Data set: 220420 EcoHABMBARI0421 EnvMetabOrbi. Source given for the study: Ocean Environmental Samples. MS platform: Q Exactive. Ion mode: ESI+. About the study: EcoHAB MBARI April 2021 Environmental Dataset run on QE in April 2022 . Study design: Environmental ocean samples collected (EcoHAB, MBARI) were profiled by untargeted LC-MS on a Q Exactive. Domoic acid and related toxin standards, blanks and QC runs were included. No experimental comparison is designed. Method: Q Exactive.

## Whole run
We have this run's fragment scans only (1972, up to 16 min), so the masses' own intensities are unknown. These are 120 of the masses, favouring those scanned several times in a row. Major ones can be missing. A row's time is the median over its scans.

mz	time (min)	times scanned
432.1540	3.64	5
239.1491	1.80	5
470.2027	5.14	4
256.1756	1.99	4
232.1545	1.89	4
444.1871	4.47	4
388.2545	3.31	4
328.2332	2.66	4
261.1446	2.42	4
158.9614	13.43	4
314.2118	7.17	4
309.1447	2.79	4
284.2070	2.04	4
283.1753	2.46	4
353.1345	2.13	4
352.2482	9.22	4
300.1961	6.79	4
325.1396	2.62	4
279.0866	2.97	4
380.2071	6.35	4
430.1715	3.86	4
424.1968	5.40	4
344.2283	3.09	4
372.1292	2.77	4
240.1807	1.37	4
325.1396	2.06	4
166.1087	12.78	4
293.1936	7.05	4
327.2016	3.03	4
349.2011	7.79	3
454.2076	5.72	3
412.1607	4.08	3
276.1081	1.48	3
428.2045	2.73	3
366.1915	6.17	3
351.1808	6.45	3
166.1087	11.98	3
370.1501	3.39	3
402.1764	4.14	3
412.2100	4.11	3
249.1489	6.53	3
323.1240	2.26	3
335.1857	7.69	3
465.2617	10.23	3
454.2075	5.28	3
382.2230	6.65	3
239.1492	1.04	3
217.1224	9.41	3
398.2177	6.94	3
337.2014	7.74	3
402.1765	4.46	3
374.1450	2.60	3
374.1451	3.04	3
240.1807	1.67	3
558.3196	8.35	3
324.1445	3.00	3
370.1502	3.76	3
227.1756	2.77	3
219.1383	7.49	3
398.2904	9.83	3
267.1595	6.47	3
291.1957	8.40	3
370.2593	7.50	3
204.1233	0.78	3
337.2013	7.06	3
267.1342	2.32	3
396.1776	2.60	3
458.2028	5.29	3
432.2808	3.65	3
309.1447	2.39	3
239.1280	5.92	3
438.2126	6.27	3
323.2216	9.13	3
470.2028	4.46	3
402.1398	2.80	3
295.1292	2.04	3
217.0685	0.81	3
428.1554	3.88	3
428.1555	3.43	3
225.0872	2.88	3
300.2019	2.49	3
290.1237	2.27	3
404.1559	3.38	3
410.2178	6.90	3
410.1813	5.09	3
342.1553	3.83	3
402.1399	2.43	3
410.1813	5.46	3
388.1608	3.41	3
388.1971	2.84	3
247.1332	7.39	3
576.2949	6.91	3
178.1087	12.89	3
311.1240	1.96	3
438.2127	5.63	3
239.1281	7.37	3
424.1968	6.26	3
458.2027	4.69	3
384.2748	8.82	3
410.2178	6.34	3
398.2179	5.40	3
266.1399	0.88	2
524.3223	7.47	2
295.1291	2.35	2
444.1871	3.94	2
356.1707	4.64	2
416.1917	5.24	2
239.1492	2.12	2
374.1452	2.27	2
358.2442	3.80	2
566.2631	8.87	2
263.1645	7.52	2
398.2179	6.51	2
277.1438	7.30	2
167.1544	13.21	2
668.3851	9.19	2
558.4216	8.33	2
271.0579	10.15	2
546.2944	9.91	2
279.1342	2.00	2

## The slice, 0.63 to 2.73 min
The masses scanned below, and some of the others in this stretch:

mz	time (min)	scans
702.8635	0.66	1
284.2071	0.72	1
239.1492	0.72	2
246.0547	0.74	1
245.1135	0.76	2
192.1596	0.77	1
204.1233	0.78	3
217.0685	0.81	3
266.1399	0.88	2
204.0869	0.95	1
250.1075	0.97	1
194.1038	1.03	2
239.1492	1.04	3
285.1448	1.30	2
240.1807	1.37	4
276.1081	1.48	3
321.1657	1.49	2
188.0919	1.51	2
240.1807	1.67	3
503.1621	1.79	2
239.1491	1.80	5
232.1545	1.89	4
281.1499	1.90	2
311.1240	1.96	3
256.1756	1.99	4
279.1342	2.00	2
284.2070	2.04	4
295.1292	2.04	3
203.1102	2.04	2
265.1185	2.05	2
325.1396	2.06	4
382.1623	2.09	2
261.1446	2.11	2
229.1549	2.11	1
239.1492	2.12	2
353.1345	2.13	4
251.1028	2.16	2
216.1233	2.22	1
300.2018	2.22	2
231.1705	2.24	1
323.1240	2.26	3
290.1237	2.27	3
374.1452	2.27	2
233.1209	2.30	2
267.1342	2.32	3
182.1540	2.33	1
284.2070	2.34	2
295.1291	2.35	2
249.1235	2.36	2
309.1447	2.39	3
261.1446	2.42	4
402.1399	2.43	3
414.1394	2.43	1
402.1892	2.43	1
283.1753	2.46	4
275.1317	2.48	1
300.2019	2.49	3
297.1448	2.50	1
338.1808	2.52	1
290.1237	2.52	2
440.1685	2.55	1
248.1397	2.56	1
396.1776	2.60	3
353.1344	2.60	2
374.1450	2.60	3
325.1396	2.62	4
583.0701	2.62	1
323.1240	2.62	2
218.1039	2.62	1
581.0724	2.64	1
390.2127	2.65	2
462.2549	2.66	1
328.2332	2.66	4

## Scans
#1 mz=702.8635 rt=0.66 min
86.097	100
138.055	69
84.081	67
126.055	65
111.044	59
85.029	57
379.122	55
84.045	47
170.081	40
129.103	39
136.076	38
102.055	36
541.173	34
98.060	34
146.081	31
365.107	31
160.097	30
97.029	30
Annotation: By mass alone: 170.081 C8H12NO3+, 160.097 C7H14NO3+, 146.081 C6H12NO3+, 138.055 C7H8NO2+, 136.076 C8H10NO+, 129.103 C6H13N2O+, 126.055 C6H8NO2+, 111.044 C6H7O2+, 102.055 C4H8NO2+, 98.060 C5H8NO+, 97.029 C5H5O2+, 86.097 C5H12N+, 85.029 C4H5O2+, 84.081 C5H10N+, 84.045 C4H6NO+.

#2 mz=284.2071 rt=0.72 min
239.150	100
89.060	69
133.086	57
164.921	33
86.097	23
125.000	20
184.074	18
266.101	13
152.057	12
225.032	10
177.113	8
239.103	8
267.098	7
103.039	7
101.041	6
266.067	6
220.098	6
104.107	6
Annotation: Composition C12H30NO6+; not identified further.
Peak formulas, by exact mass:
89.060: C4H9O2+
103.039: C4H7O3+
133.086: C6H13O3+
239.150: C10H23O6+ (C2H7N lost)

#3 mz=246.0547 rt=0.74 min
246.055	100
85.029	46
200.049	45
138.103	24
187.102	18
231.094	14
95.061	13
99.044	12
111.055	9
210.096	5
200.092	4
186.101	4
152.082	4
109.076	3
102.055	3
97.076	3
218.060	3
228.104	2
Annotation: Tentative composition C8H12N3O4S+.
Peak formulas, by exact mass:
85.029: C4H5O2+ (C4H7N3O2S lost)
95.061: C5H7N2+ (C3H5NO4S lost)
97.076: C5H9N2+ (C3H3NO4S lost)
99.044: C5H7O2+ (C3H5N3O2S lost)
102.055: C4H8NO2+ (C4H4N2O2S lost)
109.076: C6H9N2+ (C2H3NO4S lost)
111.055: C5H7N2O+ (C3H5NO3S lost)
138.103: C7H12N3+ (CO4S lost)
152.082: C7H10N3O+ (CH2O3S lost)
200.049: C7H10N3O2S+ (CH2O2 lost)
218.060: C7H12N3O3S+ (CO lost)
246.055: C8H12N3O4S+ precursor

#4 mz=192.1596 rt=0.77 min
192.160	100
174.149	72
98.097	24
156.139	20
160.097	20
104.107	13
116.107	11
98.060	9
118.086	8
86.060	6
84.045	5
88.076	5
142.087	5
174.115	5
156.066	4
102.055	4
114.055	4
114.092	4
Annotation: C9H22NO3+; most likely C9H21NO3 as [M+H]+. No structure assigned.
Ranked candidates for C9H21NO3 [M+H]+:
Triisopropanolamine, CC(O)CN(CC(C)O)CC(C)O (0.13)
none of these (0.87)
Peak formulas, by exact mass:
84.045: C4H6NO+
86.060: C4H8NO+
88.076: C4H10NO+ (C5H12O2 lost)
98.060: C5H8NO+
98.097: C6H12N+
102.055: C4H8NO2+
104.107: C5H14NO+ (C4H8O2 lost)
114.092: C6H12NO+
116.107: C6H14NO+ (C3H8O2 lost)
118.086: C5H12NO2+ (C4H10O lost)
156.139: C9H18NO+ (2 H2O lost)
174.149: C9H20NO2+ (H2O lost)
192.160: C9H22NO3+ precursor

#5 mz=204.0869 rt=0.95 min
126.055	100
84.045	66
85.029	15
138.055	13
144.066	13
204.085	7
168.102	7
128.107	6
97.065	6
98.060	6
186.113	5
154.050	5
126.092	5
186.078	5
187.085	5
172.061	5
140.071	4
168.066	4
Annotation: Composition C8H14NO5+; not identified further.
Peak formulas, by exact mass:
84.045: C4H6NO+ (C4H8O4 lost)
85.029: C4H5O2+ (C4H9NO3 lost)
97.065: C6H9O+ (C2H5NO4 lost)
98.060: C5H8NO+ (C3H6O4 lost)
126.055: C6H8NO2+ (C2H6O3 lost)
126.092: C7H12NO+ (CH2O4 lost)
138.055: C7H8NO2+
140.071: C7H10NO2+ (CH2O2 + H2O lost)
144.066: C6H10NO3+ (C2H4O2 lost)
154.050: C7H8NO3+
168.066: C8H10NO3+ (2 H2O lost)
172.061: C7H10NO4+ (CH4O lost)
204.085: C8H14NO5+ precursor

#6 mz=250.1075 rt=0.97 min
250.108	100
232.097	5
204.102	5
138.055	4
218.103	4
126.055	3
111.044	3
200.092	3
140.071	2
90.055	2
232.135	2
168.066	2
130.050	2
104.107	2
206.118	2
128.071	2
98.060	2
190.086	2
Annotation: C13H16NO4+; most likely C13H15NO4 as [M+H]+. No structure assigned.
Peak formulas, by exact mass:
90.055: C3H8NO2+ (C10H8O2 lost)
98.060: C5H8NO+ (C8H8O3 lost)
111.044: C6H7O2+ (C7H9NO2 lost)
126.055: C6H8NO2+ (C7H8O2 lost)
128.071: C6H10NO2+ (C7H6O2 lost)
130.050: C5H8NO3+ (C8H8O lost)
138.055: C7H8NO2+ (C6H8O2 lost)
140.071: C7H10NO2+ (C6H6O2 lost)
168.066: C8H10NO3+ (C5H6O lost)
190.086: C11H12NO2+ (C2H4O2 lost)
200.092: C9H14NO4+ (C4H2 lost)
204.102: C12H14NO2+ (CH2O2 lost)
206.118: C12H16NO2+ (CO2 lost)
232.097: C13H14NO3+ (H2O lost)
250.108: C13H16NO4+ precursor

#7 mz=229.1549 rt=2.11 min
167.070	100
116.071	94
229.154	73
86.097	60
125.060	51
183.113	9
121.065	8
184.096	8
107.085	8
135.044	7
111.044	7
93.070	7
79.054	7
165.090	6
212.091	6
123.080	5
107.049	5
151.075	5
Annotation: C11H21N2O3+; most likely C11H20N2O3 as [M+H]+. No structure assigned.
Peak formulas, by exact mass:
79.054: C6H7+ (C5H14N2O3 lost)
86.097: C5H12N+ (C6H9NO3 lost)
93.070: C7H9+ (C4H12N2O3 lost)
107.049: C7H7O+
107.085: C8H11+ (C3H10N2O3 lost)
111.044: C6H7O2+ (C5H14N2O lost)
116.071: C5H10NO2+ (C6H11NO lost)
121.065: C8H9O+
123.080: C8H11O+ (C3H10N2O2 lost)
125.060: C7H9O2+ (C4H12N2O lost)
151.075: C9H11O2+
165.090: C10H13O2+
183.113: C9H15N2O2+ (C2H6O lost)
184.096: C9H14NO3+ (C2H7N lost)
229.154: C11H21N2O3+ precursor

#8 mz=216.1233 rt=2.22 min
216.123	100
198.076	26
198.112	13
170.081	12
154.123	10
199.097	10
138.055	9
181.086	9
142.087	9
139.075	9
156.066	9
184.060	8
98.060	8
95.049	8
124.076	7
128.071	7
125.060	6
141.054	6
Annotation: Tentative composition C10H18NO4+.
Peak formulas, by exact mass:
95.049: C6H7O+ (C4H11NO3 lost)
98.060: C5H8NO+ (C5H10O3 lost)
124.076: C7H10NO+ (C3H8O3 lost)
125.060: C7H9O2+ (C3H9NO2 lost)
128.071: C6H10NO2+ (C4H8O2 lost)
138.055: C7H8NO2+
139.075: C8H11O2+ (C2H7NO2 lost)
141.054: C7H9O3+ (C3H9NO lost)
142.087: C7H12NO2+ (C3H6O2 lost)
154.123: C9H16NO+ (CH2O3 lost)
156.066: C7H10NO3+ (C3H8O lost)
170.081: C8H12NO3+ (C2H6O lost)
181.086: C10H13O3+ (H2O + NH3 lost)
198.112: C10H16NO3+ (H2O lost)
199.097: C10H15O4+ (NH3 lost)
216.123: C10H18NO4+ precursor

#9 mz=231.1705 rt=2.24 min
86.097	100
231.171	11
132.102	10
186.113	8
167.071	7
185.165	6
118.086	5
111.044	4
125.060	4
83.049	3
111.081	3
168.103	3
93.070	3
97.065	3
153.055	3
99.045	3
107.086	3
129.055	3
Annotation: C11H23N2O3+; most likely C11H22N2O3 as [M+H]+. No structure assigned.
Peak formulas, by exact mass:
86.097: C5H12N+ (C6H11NO3 lost)
111.044: C6H7O2+
118.086: C5H12NO2+ (C6H11NO lost)
125.060: C7H9O2+
132.102: C6H14NO2+ (C5H9NO lost)
185.165: C10H21N2O+ (CH2O2 lost)
186.113: C9H16NO3+ (C2H7N lost)
231.171: C11H23N2O3+ precursor

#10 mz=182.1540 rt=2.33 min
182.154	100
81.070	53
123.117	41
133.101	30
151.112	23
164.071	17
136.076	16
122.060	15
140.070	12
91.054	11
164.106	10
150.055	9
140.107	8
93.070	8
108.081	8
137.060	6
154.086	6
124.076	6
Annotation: C11H20NO+; most likely C11H19NO as [M+H]+. No structure assigned.
Peak formulas, by exact mass:
81.070: C6H9+ (C5H11NO lost)
91.054: C7H7+
93.070: C7H9+ (C4H11NO lost)
108.081: C7H10N+ (C4H10O lost)
123.117: C9H15+ (C2H5NO lost)
124.076: C7H10NO+ (C4H10 lost)
133.101: C10H13+
140.107: C8H14NO+ (C3H6 lost)
151.112: C10H15O+ (CH5N lost)
182.154: C11H20NO+ precursor

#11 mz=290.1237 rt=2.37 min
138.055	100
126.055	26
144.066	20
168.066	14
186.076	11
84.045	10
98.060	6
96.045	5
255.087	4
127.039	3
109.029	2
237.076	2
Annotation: Composition C12H20NO7+; not identified further.
Peak formulas, by exact mass:
84.045: C4H6NO+
96.045: C5H6NO+ (C7H14O6 lost)
98.060: C5H8NO+ (C7H12O6 lost)
126.055: C6H8NO2+ (C6H12O5 lost)
138.055: C7H8NO2+ (C5H12O5 lost)
144.066: C6H10NO3+ (C6H10O4 lost)
168.066: C8H10NO3+ (C4H10O4 lost)
186.076: C8H12NO4+ (C4H8O3 lost)

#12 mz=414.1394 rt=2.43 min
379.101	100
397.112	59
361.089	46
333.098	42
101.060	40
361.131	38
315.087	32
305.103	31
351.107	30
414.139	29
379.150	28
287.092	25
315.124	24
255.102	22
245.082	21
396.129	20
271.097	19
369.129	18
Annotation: Composition C18H24NO10+; not identified further.
Peak formulas, by exact mass:
101.060: C5H9O2+
245.082: C14H13O4+ (C4H11NO6 lost)
255.102: C16H15O3+
271.097: C16H15O4+
287.092: C16H15O5+
305.103: C16H17O6+ (C2H7NO4 lost)
315.087: C17H15O6+
351.107: C17H19O8+ (CH5NO2 lost)
396.129: C18H22NO9+ (H2O lost)
414.139: C18H24NO10+ precursor

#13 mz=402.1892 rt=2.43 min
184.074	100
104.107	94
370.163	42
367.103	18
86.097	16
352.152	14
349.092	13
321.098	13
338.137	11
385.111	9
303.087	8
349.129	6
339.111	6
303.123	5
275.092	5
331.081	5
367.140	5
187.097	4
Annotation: C15H33NO9P+; most likely C15H32NO9P as [M+H]+. No structure assigned.
Peak formulas, by exact mass:
86.097: C5H12N+
104.107: C5H14NO+
184.074: C5H15NO4P+
187.097: C9H15O4+
338.137: C13H25NO7P+
352.152: C14H27NO7P+
370.163: C14H29NO8P+ (CH4O lost)

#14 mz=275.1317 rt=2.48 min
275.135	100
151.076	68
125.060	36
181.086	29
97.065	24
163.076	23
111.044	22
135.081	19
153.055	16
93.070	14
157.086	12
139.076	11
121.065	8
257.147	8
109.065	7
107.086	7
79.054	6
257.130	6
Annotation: Tentative formulas, best first: C13H23O4S+ 0.53. Top candidate: [M+H]+ of C13H22O4S. Assuming C13H23O4S+: assigned ions: 181.086 C10H13O3+, 163.076 C10H11O2+, 157.086 C8H13O3+, 153.055 C8H9O3+, 151.076 C9H11O2+, 139.076 C8H11O2+, 135.081 C9H11O+, 125.060 C7H9O2+, 121.065 C8H9O+, 111.044 C6H7O2+, 109.065 C7H9O+, 107.086 C8H11+, 97.065 C6H9O+, 93.070 C7H9+, 79.054 C6H7+.

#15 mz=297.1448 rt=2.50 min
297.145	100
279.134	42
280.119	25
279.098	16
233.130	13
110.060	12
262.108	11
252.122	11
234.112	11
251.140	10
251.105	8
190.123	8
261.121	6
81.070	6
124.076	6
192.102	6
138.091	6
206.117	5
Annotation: Composition C14H21N2O5+; not identified further.
Peak formulas, by exact mass:
81.070: C6H9+
110.060: C6H8NO+ (C8H13NO4 lost)
124.076: C7H10NO+ (C7H11NO4 lost)
138.091: C8H12NO+ (C6H9NO4 lost)
190.123: C12H16NO+ (C2H5NO4 lost)
192.102: C11H14NO2+ (C3H7NO3 lost)
206.117: C12H16NO2+ (C2H5NO3 lost)
233.130: C13H17N2O2+ (CH2O2 + H2O lost)
234.112: C13H16NO3+ (CH5NO2 lost)
251.140: C13H19N2O3+ (CH2O2 lost)
252.122: C13H18NO4+ (CH3NO lost)
262.108: C14H16NO4+ (H2O + NH3 lost)
279.134: C14H19N2O4+ (H2O lost)
280.119: C14H18NO5+ (NH3 lost)
297.145: C14H21N2O5+ precursor

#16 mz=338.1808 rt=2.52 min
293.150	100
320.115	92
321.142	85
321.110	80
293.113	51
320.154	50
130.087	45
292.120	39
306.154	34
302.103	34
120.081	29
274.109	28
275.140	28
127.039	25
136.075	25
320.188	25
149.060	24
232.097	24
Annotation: Tentative composition C14H28NO8+. The call may need more than this one scan.

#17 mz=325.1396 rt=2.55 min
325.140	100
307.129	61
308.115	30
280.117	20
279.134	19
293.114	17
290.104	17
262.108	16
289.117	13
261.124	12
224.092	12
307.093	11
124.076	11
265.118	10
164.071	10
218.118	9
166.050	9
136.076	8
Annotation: C15H21N2O6+; most likely C15H20N2O6 as [M+H]+. No structure assigned.
Peak formulas, by exact mass:
124.076: C7H10NO+
136.076: C8H10NO+ (C7H11NO5 lost)
164.071: C9H10NO2+ (C6H11NO4 lost)
166.050: C8H8NO3+ (C7H13NO3 lost)
218.118: C13H16NO2+ (C2H5NO4 lost)
224.092: C11H14NO4+ (C4H7NO2 lost)
261.124: C14H17N2O3+ (CH2O2 + H2O lost)
262.108: C14H16NO4+ (CH5NO2 lost)
265.118: C13H17N2O4+ (C2H4O2 lost)
279.134: C14H19N2O4+ (CH2O2 lost)
290.104: C15H16NO5+ (H2O + NH3 lost)
293.114: C14H17N2O5+ (CH4O lost)
307.129: C15H19N2O5+ (H2O lost)
325.140: C15H21N2O6+ precursor

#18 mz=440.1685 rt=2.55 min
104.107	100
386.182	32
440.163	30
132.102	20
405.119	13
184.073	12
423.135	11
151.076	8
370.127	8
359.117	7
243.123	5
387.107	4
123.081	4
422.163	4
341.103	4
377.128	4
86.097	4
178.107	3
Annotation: By mass alone: 151.076 C9H11O2+, 132.102 C6H14NO2+, 104.107 C5H14NO+.

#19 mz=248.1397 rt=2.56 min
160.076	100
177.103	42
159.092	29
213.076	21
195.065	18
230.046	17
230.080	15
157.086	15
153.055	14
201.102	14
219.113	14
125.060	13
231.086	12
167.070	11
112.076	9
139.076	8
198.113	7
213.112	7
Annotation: By mass alone: 159.092 C10H11N2+, 139.076 C8H11O2+, 125.060 C7H9O2+, 112.076 C6H10NO+. Tentative formulas, best first: C13H18N3O2+ 0.33.

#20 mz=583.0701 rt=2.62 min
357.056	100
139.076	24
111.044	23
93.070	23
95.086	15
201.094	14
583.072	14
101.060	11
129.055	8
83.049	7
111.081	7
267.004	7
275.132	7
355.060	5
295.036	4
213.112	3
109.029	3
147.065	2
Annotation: By mass alone: 139.076 C8H11O2+, 129.055 C6H9O3+, 111.081 C7H11O+, 111.044 C6H7O2+, 101.060 C5H9O2+, 95.086 C7H11+, 93.070 C7H9+, 83.049 C5H7O+.

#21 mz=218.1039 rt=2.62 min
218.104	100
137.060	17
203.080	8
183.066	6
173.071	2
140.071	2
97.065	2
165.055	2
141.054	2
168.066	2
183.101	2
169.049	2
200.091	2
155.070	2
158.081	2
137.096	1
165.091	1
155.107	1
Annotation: Tentative composition C9H16NO5+.
Peak formulas, by exact mass:
97.065: C6H9O+ (C3H7NO4 lost)
137.060: C8H9O2+
140.071: C7H10NO2+ (C2H6O3 lost)
141.054: C7H9O3+ (C2H7NO2 lost)
155.070: C8H11O3+ (CH5NO2 lost)
158.081: C7H12NO3+ (C2H4O2 lost)
165.055: C9H9O3+ (2 H2O + NH3 lost)
168.066: C8H10NO3+
169.049: C8H9O4+
183.066: C9H11O4+ (H2O + NH3 lost)
218.104: C9H16NO5+ precursor

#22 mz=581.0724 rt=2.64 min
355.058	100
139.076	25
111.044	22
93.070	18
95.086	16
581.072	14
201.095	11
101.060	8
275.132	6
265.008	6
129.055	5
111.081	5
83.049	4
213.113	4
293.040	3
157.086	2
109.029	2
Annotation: By mass alone: 139.076 C8H11O2+, 129.055 C6H9O3+, 111.081 C7H11O+, 111.044 C6H7O2+, 101.060 C5H9O2+, 95.086 C7H11+, 93.070 C7H9+.

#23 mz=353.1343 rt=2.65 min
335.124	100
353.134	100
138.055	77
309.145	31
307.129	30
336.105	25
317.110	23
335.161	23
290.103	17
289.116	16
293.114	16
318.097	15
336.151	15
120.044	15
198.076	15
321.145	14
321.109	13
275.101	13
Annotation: Composition C16H21N2O7+; not identified further.
Peak formulas, by exact mass:
120.044: C7H6NO+
138.055: C7H8NO2+
198.076: C9H12NO4+ (C7H9NO3 lost)
275.101: C11H17NO7+•
289.116: C12H19NO7+•
290.103: C15H16NO5+ (CH5NO2 lost)
293.114: C14H17N2O5+ (C2H4O2 lost)
307.129: C15H19N2O5+ (CH2O2 lost)
309.145: C15H21N2O5+ (CO2 lost)
318.097: C16H16NO6+ (H2O + NH3 lost)
321.109: C15H17N2O6+ (CH4O lost)
335.124: C16H19N2O6+ (H2O lost)
353.134: C16H21N2O7+ precursor

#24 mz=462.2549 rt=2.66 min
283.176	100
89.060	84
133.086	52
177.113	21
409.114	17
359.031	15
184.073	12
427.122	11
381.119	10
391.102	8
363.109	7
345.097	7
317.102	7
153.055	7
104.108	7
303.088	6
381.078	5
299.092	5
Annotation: C18H40NO12+; most likely C18H36O12 as [M+NH4]+. No structure assigned. Likely class: Organooxygen compounds.
Ranked candidates for C18H36O12 [M+NH4]+:
OCCOCCOCCOCCOCCOCCOC1OC(CO)C(O)C(O)C1O (in silico) (0.20)
none of these (0.80)
Peak formulas, by exact mass:
89.060: C4H9O2+
133.086: C6H13O3+
153.055: C8H9O3+
177.113: C8H17O4+
283.176: C12H27O7+ (C6H13NO5 lost)

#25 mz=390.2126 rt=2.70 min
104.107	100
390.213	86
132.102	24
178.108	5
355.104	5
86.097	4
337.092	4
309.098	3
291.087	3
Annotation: Tentative composition C18H32NO8+. The call may need more than this one scan.
Peak formulas, by exact mass:
178.108: C7H16NO4+
390.213: C18H32NO8+ precursor

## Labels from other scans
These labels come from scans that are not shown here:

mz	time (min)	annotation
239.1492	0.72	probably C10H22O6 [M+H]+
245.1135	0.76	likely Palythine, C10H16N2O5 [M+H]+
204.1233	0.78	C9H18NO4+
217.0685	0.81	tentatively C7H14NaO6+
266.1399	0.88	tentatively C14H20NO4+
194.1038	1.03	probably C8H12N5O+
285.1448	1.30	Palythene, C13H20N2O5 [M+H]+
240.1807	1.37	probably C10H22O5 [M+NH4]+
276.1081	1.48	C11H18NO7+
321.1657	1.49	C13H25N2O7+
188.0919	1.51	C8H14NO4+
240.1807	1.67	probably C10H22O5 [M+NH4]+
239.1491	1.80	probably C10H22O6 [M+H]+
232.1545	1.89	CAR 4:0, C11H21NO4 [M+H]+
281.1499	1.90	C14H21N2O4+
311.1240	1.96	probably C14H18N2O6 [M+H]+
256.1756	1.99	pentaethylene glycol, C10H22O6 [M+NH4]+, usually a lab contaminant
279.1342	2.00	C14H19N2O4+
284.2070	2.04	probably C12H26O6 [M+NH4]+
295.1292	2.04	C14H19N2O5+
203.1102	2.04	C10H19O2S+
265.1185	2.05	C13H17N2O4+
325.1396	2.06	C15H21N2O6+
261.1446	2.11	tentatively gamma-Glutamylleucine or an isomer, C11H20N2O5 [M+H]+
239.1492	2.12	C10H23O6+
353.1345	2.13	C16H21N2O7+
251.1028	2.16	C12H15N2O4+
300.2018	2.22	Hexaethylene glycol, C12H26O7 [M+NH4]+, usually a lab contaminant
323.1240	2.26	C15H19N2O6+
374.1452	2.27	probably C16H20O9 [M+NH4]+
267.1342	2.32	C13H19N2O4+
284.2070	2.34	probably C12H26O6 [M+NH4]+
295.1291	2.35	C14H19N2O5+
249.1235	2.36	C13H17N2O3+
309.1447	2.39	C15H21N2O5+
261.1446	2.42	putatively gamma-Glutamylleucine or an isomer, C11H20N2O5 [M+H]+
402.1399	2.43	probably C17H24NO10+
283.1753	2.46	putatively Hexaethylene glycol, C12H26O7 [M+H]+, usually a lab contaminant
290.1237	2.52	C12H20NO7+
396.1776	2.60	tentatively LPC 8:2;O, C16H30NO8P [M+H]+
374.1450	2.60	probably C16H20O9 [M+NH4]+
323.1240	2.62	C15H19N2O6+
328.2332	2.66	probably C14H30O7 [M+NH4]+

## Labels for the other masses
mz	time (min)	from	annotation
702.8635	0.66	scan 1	unknown
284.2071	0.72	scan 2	C12H30NO6+
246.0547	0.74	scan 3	tentatively C8H12N3O4S+
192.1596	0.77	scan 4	probably C9H21NO3 [M+H]+
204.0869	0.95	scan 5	C8H14NO5+
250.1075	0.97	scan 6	probably C13H15NO4 [M+H]+
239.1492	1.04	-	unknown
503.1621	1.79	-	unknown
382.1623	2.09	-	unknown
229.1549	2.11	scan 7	probably C11H20N2O3 [M+H]+
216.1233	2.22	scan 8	tentatively C10H18NO4+
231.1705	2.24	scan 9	probably C11H22N2O3 [M+H]+
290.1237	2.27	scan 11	C12H20NO7+
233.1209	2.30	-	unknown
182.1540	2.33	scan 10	probably C11H19NO [M+H]+
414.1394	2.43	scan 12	C18H24NO10+
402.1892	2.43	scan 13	probably C15H32NO9P [M+H]+
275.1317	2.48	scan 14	unknown
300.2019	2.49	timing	probably [M+NH4]+ of the molecule that gives 283.1753 (putatively Hexaethylene glycol), usually a lab contaminant
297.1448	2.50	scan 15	C14H21N2O5+
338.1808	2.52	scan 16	tentatively C14H28NO8+
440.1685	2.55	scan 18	unknown
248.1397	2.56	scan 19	unknown
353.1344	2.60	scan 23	C16H21N2O7+
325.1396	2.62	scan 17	probably C15H20N2O6 [M+H]+
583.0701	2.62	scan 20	unknown
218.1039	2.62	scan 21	tentatively C9H16NO5+
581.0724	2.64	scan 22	unknown
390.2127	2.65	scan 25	tentatively C18H32NO8+
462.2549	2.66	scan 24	probably C18H36O12 [M+NH4]+

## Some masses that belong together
- At 2.46 min, 2 masses probably come from one molecule, putatively Hexaethylene glycol (C12H26O7), usually a lab contaminant: 283.1753 [M+H]+ and 300.2019 [M+NH4]+.